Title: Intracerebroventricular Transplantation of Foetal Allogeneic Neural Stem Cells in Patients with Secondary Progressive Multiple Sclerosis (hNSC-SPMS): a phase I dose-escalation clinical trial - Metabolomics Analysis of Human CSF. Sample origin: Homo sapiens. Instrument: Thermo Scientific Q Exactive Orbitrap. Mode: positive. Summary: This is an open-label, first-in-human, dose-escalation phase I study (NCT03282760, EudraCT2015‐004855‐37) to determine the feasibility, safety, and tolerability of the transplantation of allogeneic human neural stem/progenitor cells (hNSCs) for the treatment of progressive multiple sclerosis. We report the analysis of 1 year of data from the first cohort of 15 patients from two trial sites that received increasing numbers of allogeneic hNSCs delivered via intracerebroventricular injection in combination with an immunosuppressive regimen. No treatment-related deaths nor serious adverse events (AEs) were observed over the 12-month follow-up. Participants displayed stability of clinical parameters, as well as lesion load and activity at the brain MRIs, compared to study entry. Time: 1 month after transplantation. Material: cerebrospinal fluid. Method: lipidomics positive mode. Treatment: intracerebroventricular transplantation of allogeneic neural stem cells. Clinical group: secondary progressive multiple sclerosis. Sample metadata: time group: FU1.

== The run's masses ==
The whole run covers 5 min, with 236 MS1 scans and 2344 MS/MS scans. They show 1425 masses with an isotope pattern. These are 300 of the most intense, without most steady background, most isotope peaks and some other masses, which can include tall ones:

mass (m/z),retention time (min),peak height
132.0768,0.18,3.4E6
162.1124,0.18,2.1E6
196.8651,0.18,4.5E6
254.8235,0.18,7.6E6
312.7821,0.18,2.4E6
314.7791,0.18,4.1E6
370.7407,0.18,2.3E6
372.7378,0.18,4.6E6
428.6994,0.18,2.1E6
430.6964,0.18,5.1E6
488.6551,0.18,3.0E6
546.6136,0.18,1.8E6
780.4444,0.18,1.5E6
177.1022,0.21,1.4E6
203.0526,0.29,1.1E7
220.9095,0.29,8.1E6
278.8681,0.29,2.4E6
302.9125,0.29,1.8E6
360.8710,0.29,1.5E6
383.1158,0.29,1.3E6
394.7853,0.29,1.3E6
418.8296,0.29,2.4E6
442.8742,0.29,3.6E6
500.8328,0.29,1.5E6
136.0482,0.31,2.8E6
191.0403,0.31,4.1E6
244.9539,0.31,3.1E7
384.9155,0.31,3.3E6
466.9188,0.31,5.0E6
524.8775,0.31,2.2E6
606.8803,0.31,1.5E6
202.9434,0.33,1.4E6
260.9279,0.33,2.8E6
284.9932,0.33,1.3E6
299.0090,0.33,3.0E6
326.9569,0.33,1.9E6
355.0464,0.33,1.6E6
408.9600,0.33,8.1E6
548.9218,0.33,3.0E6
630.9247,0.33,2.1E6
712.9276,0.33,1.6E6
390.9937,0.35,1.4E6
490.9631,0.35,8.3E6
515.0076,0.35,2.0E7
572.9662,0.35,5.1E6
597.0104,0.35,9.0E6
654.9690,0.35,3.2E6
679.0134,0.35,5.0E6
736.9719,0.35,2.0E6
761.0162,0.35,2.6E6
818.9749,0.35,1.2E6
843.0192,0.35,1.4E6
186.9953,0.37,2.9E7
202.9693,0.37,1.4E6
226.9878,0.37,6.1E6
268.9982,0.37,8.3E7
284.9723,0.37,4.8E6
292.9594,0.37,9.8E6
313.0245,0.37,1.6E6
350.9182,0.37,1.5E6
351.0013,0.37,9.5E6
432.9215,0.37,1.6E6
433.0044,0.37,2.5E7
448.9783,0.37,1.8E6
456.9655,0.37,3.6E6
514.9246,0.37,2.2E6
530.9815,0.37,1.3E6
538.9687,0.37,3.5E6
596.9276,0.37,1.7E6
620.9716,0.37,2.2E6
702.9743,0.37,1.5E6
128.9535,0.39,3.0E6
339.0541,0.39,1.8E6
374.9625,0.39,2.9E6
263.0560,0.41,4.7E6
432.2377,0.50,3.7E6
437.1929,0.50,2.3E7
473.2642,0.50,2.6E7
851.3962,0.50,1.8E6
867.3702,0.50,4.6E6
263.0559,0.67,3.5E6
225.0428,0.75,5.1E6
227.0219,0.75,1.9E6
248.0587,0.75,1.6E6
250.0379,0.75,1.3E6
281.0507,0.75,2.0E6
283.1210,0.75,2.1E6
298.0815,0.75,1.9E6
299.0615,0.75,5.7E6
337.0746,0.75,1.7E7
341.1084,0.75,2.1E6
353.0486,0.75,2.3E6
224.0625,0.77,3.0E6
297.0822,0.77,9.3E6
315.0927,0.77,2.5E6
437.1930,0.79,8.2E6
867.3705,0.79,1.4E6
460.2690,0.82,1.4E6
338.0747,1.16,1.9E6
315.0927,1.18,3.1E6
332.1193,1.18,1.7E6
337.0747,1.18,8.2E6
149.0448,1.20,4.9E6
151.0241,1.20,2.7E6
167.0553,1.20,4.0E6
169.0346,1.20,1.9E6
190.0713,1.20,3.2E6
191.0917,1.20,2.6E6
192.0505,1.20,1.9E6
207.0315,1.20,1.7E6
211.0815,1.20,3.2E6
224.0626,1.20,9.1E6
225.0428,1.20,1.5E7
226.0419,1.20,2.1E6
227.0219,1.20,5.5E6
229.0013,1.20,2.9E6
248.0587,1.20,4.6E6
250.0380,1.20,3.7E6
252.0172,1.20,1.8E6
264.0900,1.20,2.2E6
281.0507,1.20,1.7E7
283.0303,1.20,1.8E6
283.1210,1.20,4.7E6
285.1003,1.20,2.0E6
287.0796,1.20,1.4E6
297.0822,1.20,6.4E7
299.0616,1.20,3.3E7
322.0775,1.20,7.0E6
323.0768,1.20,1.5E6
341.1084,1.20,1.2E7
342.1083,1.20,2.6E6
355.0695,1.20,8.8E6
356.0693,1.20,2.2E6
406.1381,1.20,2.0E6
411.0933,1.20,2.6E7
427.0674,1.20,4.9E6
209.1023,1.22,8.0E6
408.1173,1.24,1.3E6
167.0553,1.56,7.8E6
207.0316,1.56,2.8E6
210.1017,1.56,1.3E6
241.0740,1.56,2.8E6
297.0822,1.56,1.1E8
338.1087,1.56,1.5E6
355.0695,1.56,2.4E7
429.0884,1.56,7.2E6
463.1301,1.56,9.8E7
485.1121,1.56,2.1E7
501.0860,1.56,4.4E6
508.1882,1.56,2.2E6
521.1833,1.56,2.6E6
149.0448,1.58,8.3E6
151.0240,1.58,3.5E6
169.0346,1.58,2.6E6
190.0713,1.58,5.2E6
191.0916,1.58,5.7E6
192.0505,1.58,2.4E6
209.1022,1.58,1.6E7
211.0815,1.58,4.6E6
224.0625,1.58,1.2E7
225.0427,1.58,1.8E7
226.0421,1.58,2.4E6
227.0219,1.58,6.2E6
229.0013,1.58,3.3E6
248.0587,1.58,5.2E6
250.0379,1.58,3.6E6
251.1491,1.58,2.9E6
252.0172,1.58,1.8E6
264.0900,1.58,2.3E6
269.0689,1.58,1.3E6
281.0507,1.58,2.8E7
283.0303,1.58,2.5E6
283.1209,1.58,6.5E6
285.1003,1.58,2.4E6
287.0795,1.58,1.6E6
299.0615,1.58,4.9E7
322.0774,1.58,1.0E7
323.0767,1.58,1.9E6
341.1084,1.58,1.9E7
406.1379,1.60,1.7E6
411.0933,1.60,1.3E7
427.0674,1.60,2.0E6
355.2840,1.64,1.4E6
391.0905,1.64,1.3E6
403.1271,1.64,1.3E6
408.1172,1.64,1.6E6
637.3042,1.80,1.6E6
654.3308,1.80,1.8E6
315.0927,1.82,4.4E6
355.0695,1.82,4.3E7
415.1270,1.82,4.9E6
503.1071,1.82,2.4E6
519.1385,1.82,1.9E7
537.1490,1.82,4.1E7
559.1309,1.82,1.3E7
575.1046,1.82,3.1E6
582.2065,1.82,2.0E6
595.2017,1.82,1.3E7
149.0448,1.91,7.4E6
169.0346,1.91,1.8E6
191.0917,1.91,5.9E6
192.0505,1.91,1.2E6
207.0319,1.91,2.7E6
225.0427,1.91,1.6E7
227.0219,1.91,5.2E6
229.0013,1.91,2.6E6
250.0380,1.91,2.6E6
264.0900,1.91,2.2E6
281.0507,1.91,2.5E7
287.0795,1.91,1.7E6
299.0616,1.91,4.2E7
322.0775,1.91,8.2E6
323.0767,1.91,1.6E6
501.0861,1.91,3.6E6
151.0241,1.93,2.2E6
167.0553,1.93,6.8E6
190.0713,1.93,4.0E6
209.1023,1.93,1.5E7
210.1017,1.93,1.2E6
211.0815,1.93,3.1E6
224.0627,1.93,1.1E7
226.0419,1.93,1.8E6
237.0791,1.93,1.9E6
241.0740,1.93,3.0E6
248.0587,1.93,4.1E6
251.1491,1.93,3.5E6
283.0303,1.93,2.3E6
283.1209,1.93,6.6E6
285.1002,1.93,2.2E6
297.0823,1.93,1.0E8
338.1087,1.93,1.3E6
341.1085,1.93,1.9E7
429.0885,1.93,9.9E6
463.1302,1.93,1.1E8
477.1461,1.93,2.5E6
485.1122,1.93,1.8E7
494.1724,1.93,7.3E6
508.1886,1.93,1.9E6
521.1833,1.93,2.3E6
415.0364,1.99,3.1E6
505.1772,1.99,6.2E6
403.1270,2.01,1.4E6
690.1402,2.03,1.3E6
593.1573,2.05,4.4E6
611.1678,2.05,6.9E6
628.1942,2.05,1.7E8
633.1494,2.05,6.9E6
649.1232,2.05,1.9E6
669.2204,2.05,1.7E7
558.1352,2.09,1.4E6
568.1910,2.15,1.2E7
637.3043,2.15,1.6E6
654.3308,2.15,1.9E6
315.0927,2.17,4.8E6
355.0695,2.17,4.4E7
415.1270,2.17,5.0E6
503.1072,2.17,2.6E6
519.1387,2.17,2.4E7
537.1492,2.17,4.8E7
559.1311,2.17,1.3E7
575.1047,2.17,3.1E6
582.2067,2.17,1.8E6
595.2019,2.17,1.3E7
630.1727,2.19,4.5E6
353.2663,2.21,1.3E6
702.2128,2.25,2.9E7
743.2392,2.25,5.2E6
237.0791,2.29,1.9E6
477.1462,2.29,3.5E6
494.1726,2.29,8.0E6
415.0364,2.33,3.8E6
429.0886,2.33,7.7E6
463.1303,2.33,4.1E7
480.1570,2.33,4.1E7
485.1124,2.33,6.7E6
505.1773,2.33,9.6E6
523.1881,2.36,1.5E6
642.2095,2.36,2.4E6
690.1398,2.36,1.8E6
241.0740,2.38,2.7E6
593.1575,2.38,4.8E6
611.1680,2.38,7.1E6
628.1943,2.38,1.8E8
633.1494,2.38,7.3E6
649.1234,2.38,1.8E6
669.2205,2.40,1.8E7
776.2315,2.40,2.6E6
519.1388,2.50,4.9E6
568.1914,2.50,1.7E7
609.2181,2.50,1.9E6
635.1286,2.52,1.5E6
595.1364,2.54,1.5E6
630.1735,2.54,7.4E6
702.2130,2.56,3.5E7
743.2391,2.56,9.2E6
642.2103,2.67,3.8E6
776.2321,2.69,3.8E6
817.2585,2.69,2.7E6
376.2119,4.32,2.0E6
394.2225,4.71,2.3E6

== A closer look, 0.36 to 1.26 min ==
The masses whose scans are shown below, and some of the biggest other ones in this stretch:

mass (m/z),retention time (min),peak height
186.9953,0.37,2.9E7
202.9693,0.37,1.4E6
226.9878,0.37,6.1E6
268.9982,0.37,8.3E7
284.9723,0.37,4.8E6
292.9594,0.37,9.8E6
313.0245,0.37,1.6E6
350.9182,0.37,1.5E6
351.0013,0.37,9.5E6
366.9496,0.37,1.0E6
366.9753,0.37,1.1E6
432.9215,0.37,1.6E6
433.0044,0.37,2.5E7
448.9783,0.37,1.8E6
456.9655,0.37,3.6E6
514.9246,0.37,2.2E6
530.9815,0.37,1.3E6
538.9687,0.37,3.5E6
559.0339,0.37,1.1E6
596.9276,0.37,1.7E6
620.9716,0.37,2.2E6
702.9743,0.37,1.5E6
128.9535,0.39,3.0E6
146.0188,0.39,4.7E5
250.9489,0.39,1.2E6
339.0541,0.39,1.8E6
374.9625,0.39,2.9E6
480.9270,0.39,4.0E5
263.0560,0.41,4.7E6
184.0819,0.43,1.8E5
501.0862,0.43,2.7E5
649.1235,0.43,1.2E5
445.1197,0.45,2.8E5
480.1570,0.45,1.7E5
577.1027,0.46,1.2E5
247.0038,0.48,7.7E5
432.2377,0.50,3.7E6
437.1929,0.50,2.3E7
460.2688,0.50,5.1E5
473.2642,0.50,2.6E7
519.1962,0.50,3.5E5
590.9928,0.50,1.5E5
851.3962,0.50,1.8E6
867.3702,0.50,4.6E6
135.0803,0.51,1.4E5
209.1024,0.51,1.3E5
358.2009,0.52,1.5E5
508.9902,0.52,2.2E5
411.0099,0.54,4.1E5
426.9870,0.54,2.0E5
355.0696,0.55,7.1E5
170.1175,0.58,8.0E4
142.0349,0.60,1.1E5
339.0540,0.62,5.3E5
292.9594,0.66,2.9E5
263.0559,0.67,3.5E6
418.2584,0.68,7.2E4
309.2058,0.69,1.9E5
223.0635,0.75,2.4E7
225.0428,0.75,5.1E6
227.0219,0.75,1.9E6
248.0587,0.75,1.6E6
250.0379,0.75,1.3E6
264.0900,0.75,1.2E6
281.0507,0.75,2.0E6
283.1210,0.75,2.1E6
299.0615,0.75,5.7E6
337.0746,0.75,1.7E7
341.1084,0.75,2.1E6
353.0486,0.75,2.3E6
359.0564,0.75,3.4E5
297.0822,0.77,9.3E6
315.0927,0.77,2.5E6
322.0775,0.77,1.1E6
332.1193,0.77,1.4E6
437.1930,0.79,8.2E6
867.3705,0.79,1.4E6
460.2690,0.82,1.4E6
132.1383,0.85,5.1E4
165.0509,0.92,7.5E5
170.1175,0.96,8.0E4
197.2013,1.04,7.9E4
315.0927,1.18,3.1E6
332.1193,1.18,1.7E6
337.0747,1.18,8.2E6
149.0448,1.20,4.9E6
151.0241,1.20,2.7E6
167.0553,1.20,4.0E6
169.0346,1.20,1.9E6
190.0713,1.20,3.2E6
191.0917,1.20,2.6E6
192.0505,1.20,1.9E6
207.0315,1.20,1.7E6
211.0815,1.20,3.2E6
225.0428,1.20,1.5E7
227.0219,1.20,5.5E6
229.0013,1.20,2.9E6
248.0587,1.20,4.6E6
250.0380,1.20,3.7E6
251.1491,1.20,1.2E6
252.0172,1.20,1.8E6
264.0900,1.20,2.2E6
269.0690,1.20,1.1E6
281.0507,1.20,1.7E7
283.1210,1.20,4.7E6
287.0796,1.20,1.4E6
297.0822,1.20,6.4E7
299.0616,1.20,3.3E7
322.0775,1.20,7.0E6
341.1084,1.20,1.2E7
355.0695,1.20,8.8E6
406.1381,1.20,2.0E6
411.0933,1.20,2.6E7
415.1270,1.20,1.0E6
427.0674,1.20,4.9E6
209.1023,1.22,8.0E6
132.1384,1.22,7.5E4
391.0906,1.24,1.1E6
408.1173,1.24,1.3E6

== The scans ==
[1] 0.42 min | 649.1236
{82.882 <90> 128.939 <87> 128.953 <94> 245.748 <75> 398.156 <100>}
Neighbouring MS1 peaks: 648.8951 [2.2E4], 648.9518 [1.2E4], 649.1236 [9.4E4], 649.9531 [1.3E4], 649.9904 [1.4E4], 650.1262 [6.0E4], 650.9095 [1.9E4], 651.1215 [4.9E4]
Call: Likely inorganic or metal-containing ion.

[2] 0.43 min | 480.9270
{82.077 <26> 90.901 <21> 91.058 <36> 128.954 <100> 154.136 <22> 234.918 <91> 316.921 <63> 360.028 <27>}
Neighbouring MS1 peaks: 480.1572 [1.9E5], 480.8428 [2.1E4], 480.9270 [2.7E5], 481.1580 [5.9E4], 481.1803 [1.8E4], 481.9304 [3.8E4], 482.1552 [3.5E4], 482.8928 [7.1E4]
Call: Likely inorganic or metal-containing ion.

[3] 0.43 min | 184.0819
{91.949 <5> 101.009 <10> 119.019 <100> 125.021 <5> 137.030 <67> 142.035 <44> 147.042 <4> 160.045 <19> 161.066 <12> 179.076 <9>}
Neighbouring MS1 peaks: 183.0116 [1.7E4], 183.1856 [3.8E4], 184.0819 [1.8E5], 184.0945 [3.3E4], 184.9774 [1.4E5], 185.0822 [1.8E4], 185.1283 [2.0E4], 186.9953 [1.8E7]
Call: Likely magnesium adduct ion: MgC7H14NO3+.

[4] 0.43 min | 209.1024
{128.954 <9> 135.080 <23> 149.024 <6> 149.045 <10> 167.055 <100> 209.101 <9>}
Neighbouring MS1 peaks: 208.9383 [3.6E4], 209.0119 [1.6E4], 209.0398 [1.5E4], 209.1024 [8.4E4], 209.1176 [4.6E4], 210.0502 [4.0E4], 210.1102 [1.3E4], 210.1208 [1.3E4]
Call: Best ion formula, uncertain: C8H17O6+. The spectrum may be mixed.
Ranked candidates for C8H16O6 [M+H]+:
  propan-2-yl (2S,3R,4R)-2,3,4,5-tetrahydroxypentanoate, CC(C)OC(=O)C(O)C(O)C(O)CO, p=0.19
  none of these, p=0.81
Fragment ions:
  m/z 209.101 precursor
  m/z 167.055 C5H11O6+ loss of C3H6
  m/z 149.045 C5H9O5+ loss of C3H8O

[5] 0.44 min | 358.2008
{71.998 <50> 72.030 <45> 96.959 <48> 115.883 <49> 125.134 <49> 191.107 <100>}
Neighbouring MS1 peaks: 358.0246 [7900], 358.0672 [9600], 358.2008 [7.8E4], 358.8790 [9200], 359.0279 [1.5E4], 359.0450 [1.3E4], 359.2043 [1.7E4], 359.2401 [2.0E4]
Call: Best ion formula, uncertain: C21H28NO4+.

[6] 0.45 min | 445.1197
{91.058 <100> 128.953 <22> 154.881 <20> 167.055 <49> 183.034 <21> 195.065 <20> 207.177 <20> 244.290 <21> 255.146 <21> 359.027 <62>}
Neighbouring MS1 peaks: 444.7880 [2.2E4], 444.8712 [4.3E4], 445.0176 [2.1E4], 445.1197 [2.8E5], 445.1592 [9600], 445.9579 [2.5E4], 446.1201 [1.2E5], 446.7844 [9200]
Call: Likely siloxane background ion.

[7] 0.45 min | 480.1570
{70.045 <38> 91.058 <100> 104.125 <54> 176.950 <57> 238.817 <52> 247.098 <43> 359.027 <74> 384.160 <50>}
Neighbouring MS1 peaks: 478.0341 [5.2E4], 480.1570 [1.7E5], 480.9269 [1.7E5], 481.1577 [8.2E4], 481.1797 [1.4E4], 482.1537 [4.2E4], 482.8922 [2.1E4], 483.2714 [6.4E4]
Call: Likely metal adduct ion. A better scan would help confirm this.

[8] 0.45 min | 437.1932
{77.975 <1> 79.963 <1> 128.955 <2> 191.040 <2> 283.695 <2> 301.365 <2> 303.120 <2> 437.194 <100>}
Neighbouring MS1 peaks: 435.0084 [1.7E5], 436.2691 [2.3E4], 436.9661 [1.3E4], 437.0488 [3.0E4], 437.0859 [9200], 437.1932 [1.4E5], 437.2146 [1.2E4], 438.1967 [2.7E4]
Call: Ion formula C24H30NaO6+; adduct and structure open. A better scan would help confirm this.

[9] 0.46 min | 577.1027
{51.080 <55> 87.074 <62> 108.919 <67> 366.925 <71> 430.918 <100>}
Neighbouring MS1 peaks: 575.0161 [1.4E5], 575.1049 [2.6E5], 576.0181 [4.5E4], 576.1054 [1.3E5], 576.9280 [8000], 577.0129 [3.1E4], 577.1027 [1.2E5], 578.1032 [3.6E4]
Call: Likely inorganic or metal-containing ion.

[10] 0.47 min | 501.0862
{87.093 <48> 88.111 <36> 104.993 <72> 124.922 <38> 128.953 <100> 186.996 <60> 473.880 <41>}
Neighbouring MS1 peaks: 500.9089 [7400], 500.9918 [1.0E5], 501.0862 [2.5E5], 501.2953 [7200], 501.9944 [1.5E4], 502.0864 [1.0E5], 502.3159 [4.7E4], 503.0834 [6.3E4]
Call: Best ion formula, uncertain: C23H21F3KN2O3S+. Another ion of the same compound would help confirm this.

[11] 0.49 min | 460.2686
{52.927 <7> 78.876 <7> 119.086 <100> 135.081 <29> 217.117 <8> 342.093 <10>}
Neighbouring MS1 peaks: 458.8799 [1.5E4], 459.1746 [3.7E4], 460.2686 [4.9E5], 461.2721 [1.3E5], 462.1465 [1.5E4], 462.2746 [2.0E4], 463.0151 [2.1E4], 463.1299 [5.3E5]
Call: Best ion formula, uncertain: C26H38NO6+.
Fragment ions:
  m/z 135.081 C9H11O+
  m/z 119.086 C9H11+

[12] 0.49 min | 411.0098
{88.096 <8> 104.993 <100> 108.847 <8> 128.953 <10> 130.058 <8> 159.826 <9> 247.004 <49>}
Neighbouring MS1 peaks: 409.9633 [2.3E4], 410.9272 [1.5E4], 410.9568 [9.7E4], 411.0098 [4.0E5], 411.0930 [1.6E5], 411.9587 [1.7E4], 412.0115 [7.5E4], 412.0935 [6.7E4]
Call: Candidate ion formulas, none certain: C10H13N4O10P2+ 0.18. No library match.

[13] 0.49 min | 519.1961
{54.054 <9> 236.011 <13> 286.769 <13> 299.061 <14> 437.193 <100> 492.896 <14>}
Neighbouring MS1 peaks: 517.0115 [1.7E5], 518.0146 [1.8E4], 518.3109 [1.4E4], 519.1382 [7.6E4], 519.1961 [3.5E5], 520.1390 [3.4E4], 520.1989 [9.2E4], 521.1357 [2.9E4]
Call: Likely siloxane background ion. A better scan would help confirm this.

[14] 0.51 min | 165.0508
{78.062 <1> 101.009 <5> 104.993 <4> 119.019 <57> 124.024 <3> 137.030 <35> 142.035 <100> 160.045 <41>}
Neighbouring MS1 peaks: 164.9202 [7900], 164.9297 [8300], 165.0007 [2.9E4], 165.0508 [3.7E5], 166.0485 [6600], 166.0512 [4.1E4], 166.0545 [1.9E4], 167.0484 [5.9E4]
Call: Likely magnesium adduct ion: MgC6H9N2O2+.

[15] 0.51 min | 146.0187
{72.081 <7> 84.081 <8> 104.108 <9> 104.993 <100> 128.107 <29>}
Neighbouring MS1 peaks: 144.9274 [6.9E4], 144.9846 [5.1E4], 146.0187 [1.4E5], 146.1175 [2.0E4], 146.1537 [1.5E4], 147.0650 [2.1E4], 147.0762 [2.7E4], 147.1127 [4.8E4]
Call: Likely salt cluster ion: C4H6NO2Na2+. A better scan would help confirm this.

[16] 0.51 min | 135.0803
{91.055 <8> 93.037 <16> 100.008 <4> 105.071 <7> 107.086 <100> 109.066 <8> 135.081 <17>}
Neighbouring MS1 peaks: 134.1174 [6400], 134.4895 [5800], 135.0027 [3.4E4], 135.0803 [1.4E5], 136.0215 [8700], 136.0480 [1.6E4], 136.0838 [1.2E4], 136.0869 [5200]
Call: C9H11O+; most likely C9H10O as [M+H]+. No structure assigned. Class: Benzene and substituted derivatives.
Ranked candidates for C9H10O [M+H]+:
  3,4-Dimethylbenzaldehyde, Cc1ccc(C=O)cc1C, p=0.15
  2,4-Dimethylbenzaldehyde, Cc1ccc(C=O)c(C)c1, p=0.07
  3,5-Dimethylbenzaldehyde, Cc1cc(C)cc(C=O)c1, p=0.04
  none of these, p=0.74
Fragment ions:
  m/z 135.081 precursor
  m/z 109.066 C7H9O+ loss of C2H2
  m/z 107.086 C8H11+ loss of CO
  m/z 105.071 C8H9+ loss of CH2O
  m/z 91.055 C7H7+ loss of C2H4O

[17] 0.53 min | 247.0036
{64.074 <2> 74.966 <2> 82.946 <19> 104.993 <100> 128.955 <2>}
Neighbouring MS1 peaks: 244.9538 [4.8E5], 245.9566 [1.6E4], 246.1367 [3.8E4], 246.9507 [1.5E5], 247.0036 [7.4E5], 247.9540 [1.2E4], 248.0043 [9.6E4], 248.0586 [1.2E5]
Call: Candidate ion formulas, none certain: C5H12O7PS+ 0.13. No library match.

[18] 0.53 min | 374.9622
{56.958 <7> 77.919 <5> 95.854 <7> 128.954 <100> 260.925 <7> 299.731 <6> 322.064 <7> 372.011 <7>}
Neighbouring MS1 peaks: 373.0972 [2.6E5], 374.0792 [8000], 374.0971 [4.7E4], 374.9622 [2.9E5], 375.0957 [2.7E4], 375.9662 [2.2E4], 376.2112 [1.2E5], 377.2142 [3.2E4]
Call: Likely inorganic or metal-containing ion.

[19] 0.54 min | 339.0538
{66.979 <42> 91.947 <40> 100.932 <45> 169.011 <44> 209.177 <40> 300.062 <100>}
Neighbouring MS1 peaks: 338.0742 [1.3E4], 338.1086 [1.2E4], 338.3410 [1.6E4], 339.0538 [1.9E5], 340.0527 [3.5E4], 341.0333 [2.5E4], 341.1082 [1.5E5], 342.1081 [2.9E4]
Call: Likely inorganic or metal-containing ion. A better scan would help confirm this.

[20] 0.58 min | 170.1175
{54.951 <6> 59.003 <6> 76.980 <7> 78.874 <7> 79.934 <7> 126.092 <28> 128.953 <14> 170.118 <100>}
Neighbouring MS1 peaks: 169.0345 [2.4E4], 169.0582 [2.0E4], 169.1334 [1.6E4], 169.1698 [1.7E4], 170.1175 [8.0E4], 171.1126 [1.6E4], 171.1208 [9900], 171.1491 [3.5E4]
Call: Best ion formula, uncertain: C9H16NO2+.

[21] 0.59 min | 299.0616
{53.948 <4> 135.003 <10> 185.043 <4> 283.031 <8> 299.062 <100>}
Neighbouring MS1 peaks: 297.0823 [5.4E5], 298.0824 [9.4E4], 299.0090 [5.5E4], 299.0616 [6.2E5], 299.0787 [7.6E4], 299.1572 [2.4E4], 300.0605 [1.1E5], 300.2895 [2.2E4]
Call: Best ion formula, uncertain: C12H16N2O3PS+. A better scan would help confirm this.
Fragment ions:
  m/z 299.062 precursor
  m/z 283.031 C11H12N2O3PS+ loss of CH4

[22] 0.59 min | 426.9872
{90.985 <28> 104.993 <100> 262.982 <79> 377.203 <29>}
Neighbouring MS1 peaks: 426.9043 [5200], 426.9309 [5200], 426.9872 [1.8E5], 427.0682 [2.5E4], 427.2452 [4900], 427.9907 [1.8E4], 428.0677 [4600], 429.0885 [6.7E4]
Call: Likely inorganic or metal-containing ion. A better scan would help confirm this.

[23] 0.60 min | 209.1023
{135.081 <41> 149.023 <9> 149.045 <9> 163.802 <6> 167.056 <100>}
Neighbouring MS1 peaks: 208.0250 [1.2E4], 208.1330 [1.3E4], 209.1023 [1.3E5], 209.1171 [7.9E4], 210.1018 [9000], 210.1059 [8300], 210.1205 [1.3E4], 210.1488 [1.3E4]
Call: Best ion formula, uncertain: C8H17O6+.
Ranked candidates for C8H16O6 [M+H]+:
  propan-2-yl (2S,3R,4R)-2,3,4,5-tetrahydroxypentanoate, CC(C)OC(=O)C(O)C(O)C(O)CO, p=0.19
  none of these, p=0.81
Fragment ions:
  m/z 167.056 C5H11O6+ loss of C3H6
  m/z 149.045 C5H9O5+ loss of C3H8O

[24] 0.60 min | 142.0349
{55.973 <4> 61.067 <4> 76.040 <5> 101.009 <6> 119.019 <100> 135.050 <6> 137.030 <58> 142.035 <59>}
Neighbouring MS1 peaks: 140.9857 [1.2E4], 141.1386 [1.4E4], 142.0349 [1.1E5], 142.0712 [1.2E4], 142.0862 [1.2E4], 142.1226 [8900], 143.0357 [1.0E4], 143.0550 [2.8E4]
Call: Likely magnesium adduct ion: MgC4H8NO3+.

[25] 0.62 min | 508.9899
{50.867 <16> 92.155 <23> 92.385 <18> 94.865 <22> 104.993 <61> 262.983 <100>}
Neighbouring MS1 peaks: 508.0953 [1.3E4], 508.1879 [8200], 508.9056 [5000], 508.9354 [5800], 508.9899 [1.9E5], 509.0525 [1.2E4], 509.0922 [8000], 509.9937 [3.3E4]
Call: Likely inorganic or metal-containing ion. A better scan would help confirm this.

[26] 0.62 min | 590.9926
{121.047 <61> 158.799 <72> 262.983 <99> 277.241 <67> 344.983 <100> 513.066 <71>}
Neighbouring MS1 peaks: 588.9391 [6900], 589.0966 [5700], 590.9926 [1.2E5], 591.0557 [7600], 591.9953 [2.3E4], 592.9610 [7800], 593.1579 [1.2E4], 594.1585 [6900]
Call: Likely inorganic or metal-containing ion. A better scan would help confirm this.

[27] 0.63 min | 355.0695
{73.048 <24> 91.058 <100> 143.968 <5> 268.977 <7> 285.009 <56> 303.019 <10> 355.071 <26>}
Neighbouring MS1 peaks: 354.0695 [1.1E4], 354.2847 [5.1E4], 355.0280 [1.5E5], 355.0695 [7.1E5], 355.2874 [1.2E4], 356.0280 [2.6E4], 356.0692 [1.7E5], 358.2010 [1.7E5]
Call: Likely siloxane background ion.

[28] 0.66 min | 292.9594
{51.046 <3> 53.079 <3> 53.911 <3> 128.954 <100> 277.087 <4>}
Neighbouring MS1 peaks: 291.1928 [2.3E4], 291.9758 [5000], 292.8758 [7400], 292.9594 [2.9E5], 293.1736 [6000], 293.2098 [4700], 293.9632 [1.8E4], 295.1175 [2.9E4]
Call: Likely inorganic or metal-containing ion.

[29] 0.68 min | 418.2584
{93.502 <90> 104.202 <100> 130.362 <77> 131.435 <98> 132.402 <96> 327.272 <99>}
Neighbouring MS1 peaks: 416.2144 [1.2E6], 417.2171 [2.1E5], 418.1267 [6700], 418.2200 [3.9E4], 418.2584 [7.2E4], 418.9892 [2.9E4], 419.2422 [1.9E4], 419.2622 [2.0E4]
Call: Best ion formula, uncertain: C24H36NO5+. A better scan would help confirm this. Some main peaks are unassigned, so the spectrum may be mixed.

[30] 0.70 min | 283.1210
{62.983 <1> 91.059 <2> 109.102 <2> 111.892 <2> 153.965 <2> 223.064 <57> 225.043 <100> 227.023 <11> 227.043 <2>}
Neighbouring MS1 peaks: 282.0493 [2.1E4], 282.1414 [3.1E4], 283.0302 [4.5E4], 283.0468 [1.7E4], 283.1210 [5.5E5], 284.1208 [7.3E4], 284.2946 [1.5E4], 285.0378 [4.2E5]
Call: Likely siloxane background ion.

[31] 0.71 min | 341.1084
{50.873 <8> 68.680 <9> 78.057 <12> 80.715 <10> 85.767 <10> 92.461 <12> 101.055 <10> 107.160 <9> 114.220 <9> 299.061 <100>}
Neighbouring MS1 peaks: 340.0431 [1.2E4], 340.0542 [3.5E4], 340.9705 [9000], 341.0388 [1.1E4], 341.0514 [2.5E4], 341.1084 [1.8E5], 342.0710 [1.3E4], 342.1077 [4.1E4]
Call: Likely siloxane background ion. A better scan would help confirm this.

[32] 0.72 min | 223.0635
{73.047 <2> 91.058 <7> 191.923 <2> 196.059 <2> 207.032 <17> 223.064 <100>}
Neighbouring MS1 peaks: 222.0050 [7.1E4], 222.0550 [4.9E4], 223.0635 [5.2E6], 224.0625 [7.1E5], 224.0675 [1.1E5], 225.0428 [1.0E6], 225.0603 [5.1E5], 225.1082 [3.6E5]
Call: Likely siloxane background ion. A better scan would help confirm this.

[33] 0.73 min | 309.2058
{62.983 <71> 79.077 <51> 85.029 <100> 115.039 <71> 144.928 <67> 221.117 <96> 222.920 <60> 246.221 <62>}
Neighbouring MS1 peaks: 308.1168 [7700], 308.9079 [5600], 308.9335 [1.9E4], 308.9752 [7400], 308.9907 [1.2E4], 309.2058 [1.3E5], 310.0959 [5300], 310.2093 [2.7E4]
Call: Best ion formula, uncertain: C18H29O4+. A better scan would help confirm this.

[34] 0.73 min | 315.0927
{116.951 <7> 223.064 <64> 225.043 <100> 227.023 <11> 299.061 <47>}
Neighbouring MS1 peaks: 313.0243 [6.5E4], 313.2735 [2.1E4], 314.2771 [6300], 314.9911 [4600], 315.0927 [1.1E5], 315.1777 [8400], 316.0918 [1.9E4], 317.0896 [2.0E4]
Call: Likely siloxane background ion.

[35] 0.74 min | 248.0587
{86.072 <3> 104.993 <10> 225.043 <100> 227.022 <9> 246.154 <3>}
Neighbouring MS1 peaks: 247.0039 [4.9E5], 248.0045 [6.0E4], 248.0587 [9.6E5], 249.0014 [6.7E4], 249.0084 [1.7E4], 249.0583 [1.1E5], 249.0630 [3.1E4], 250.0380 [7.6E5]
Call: Likely siloxane background ion.

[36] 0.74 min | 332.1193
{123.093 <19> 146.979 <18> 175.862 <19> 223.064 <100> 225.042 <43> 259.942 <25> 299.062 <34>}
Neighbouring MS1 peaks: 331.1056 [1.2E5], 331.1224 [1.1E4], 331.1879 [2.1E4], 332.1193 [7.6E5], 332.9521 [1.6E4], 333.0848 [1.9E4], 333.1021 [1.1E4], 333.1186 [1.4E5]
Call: Likely siloxane background ion.

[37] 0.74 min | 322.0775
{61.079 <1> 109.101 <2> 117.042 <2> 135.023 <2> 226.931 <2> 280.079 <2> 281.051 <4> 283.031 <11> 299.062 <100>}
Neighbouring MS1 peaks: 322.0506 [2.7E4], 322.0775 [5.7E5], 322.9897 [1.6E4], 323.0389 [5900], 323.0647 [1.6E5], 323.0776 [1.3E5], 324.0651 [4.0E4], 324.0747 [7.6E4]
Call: Likely siloxane background ion.

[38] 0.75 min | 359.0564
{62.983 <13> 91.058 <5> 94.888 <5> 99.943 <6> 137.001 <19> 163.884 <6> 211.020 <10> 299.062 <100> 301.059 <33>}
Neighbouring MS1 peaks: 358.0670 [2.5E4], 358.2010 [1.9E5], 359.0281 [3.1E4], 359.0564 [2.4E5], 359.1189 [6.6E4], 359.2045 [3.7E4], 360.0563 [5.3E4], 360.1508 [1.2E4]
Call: Likely siloxane background ion.

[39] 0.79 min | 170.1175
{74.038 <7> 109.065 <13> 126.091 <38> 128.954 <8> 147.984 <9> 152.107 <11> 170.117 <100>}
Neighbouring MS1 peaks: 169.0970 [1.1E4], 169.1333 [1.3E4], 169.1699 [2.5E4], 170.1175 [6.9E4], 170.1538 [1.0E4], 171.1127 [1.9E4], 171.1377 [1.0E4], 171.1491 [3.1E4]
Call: Ion formula C9H16NO2+; adduct and structure open.
Fragment ions:
  m/z 170.117 precursor
  m/z 152.107 C9H14NO+ loss of H2O
  m/z 126.091 C7H12NO+ loss of C2H4O
  m/z 109.065 C7H9O+ loss of C2H7NO

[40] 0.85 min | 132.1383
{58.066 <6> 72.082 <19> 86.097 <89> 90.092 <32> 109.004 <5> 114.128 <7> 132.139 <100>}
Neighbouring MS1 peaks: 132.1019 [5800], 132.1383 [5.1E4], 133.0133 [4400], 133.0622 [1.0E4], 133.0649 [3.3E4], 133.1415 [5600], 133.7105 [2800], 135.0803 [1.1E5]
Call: Ion formula C7H18NO+; adduct and structure open. Class: Organonitrogen compounds.
Fragment ions:
  m/z 132.139 precursor
  m/z 114.128 C7H16N+ loss of H2O
  m/z 90.092 C4H12NO+ loss of C3H6
  m/z 86.097 C5H12N+ loss of C2H6O
  m/z 72.082 C4H10N+ loss of C3H8O
  m/z 58.066 C3H8N+ loss of C4H10O

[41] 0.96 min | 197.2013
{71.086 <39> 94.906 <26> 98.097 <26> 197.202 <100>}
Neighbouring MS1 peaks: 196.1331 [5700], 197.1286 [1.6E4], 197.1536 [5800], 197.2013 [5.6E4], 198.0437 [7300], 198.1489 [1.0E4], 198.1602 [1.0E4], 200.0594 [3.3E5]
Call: Ion formula C12H25N2+; adduct and structure open.
Fragment ions:
  m/z 197.202 precursor
  m/z 98.097 C6H12N+ loss of C6H13N
  m/z 71.086 C5H11+

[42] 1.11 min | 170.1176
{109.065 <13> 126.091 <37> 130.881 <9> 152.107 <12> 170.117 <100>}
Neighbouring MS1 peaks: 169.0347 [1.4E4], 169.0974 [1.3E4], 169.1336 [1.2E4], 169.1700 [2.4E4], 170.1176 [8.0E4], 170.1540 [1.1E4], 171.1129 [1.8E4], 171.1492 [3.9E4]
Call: Ion formula C9H16NO2+; adduct and structure open.
Fragment ions:
  m/z 170.117 precursor
  m/z 152.107 C9H14NO+ loss of H2O
  m/z 126.091 C7H12NO+ loss of C2H4O
  m/z 109.065 C7H9O+ loss of C2H7NO

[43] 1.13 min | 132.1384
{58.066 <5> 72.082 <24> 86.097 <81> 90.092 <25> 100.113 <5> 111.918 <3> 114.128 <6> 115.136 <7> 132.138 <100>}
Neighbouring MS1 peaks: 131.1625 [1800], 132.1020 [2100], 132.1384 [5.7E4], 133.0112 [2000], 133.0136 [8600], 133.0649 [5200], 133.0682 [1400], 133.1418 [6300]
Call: Ion formula C7H18NO+; adduct and structure open. Class: Organonitrogen compounds.
Fragment ions:
  m/z 132.138 precursor
  m/z 114.128 C7H16N+ loss of H2O
  m/z 100.113 C6H14N+ loss of CH4O
  m/z 90.092 C4H12NO+ loss of C3H6
  m/z 86.097 C5H12N+ loss of C2H6O
  m/z 72.082 C4H10N+ loss of C3H8O
  m/z 58.066 C3H8N+ loss of C4H10O

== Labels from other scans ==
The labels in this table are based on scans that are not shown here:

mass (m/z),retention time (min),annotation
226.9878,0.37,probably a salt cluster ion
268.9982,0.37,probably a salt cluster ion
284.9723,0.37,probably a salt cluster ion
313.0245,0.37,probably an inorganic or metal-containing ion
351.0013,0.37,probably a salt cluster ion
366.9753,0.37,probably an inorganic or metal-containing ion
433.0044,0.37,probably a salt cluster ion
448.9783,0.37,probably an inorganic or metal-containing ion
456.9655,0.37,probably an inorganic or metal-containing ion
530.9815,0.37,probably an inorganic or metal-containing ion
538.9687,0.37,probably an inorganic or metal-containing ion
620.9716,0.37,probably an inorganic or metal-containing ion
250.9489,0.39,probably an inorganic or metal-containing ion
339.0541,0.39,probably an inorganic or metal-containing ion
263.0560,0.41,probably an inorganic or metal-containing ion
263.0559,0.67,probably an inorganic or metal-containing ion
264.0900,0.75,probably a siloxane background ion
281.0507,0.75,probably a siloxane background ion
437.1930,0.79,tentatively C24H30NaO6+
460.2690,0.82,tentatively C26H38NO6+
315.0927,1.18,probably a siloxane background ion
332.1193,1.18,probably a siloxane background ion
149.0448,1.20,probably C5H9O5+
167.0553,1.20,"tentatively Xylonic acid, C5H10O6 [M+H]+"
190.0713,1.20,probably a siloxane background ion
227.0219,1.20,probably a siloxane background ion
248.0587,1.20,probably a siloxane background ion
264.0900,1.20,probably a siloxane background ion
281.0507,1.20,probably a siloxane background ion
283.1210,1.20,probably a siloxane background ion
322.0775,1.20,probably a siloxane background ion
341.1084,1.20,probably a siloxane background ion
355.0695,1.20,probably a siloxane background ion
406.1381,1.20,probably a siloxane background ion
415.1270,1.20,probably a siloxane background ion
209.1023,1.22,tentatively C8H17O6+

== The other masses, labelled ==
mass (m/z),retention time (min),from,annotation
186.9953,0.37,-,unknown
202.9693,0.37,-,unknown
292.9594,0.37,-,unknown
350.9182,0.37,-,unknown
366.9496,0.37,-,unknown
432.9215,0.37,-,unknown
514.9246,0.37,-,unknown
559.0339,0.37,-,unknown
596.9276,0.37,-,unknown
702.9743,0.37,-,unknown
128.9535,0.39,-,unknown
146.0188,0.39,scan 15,probably a salt cluster ion
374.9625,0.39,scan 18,probably an inorganic or metal-containing ion
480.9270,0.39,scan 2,probably an inorganic or metal-containing ion
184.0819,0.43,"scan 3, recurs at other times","probably a magnesium adduct ion (perhaps background, or a peak's tail)"
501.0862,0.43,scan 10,tentatively C23H21F3KN2O3S+
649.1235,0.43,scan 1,probably an inorganic or metal-containing ion
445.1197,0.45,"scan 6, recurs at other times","probably a siloxane background ion (perhaps background, or a peak's tail)"
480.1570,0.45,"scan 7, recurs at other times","probably a metal adduct ion (perhaps background, or a peak's tail)"
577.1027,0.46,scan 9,probably an inorganic or metal-containing ion
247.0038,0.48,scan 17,unknown
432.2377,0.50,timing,probably [M+NH4]+ of the molecule that gives 437.1929 (C24H30O6)
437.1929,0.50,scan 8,"probably C24H30NaO6+, which with 432.2377, 851.3962 and 867.3702 fits [M+Na]+ of C24H30O6"
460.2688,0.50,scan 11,tentatively C26H38NO6+
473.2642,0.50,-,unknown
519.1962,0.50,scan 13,probably a siloxane background ion
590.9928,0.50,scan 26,probably an inorganic or metal-containing ion
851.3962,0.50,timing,probably [2M+Na]+ of the molecule that gives 437.1929 (C24H30O6)
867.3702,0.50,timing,probably [2M+K]+ of the molecule that gives 437.1929 (C24H30O6)
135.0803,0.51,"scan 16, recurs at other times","probably C9H10O [M+H]+ (perhaps background, or a peak's tail)"
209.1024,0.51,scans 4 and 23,tentatively C8H17O6+ (the spectrum may be mixed)
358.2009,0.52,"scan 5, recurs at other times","tentatively C21H28NO4+ (perhaps background, or a peak's tail)"
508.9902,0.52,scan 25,probably an inorganic or metal-containing ion
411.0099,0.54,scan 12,unknown
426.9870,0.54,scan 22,probably an inorganic or metal-containing ion
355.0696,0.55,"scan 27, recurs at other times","probably a siloxane background ion (perhaps background, or a peak's tail)"
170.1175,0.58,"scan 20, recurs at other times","tentatively C9H16NO2+ (perhaps background, or a peak's tail)"
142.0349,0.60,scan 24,probably a magnesium adduct ion
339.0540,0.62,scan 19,probably an inorganic or metal-containing ion
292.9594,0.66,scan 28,probably an inorganic or metal-containing ion
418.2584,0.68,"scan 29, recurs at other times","tentatively C24H36NO5+ (the spectrum may be mixed) (perhaps background, or a peak's tail)"
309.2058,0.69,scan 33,tentatively C18H29O4+
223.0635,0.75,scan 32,probably a siloxane background ion
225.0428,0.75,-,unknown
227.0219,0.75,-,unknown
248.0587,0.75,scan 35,probably a siloxane background ion
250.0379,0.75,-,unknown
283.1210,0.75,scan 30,probably a siloxane background ion
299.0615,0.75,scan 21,tentatively C12H16N2O3PS+
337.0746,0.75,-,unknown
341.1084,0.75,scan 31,probably a siloxane background ion
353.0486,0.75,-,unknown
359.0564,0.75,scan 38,probably a siloxane background ion
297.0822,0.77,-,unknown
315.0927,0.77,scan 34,probably a siloxane background ion
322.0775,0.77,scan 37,probably a siloxane background ion
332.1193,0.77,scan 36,probably a siloxane background ion
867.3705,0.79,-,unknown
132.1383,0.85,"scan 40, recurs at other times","C7H18NO+ (perhaps background, or a peak's tail)"
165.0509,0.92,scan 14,probably a magnesium adduct ion
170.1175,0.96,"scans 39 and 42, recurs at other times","C9H16NO2+ (perhaps background, or a peak's tail)"
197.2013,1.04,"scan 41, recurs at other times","C12H25N2+ (perhaps background, or a peak's tail)"
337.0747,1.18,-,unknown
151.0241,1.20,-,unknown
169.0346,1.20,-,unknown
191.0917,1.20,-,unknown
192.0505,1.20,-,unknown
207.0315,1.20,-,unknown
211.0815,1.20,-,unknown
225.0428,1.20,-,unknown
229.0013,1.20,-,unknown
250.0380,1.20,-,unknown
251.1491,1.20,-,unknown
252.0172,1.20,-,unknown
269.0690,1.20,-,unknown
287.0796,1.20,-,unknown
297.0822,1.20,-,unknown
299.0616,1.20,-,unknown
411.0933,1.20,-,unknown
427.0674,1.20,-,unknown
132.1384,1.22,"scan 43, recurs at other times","C7H18NO+ (perhaps background, or a peak's tail)"
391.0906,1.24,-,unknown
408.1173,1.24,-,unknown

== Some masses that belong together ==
- At 0.50 min, 4 masses probably come from one molecule, C24H30O6: 437.1929 [M+Na]+, 432.2377 [M+NH4]+, 851.3962 [2M+Na]+ and 867.3702 [2M+K]+.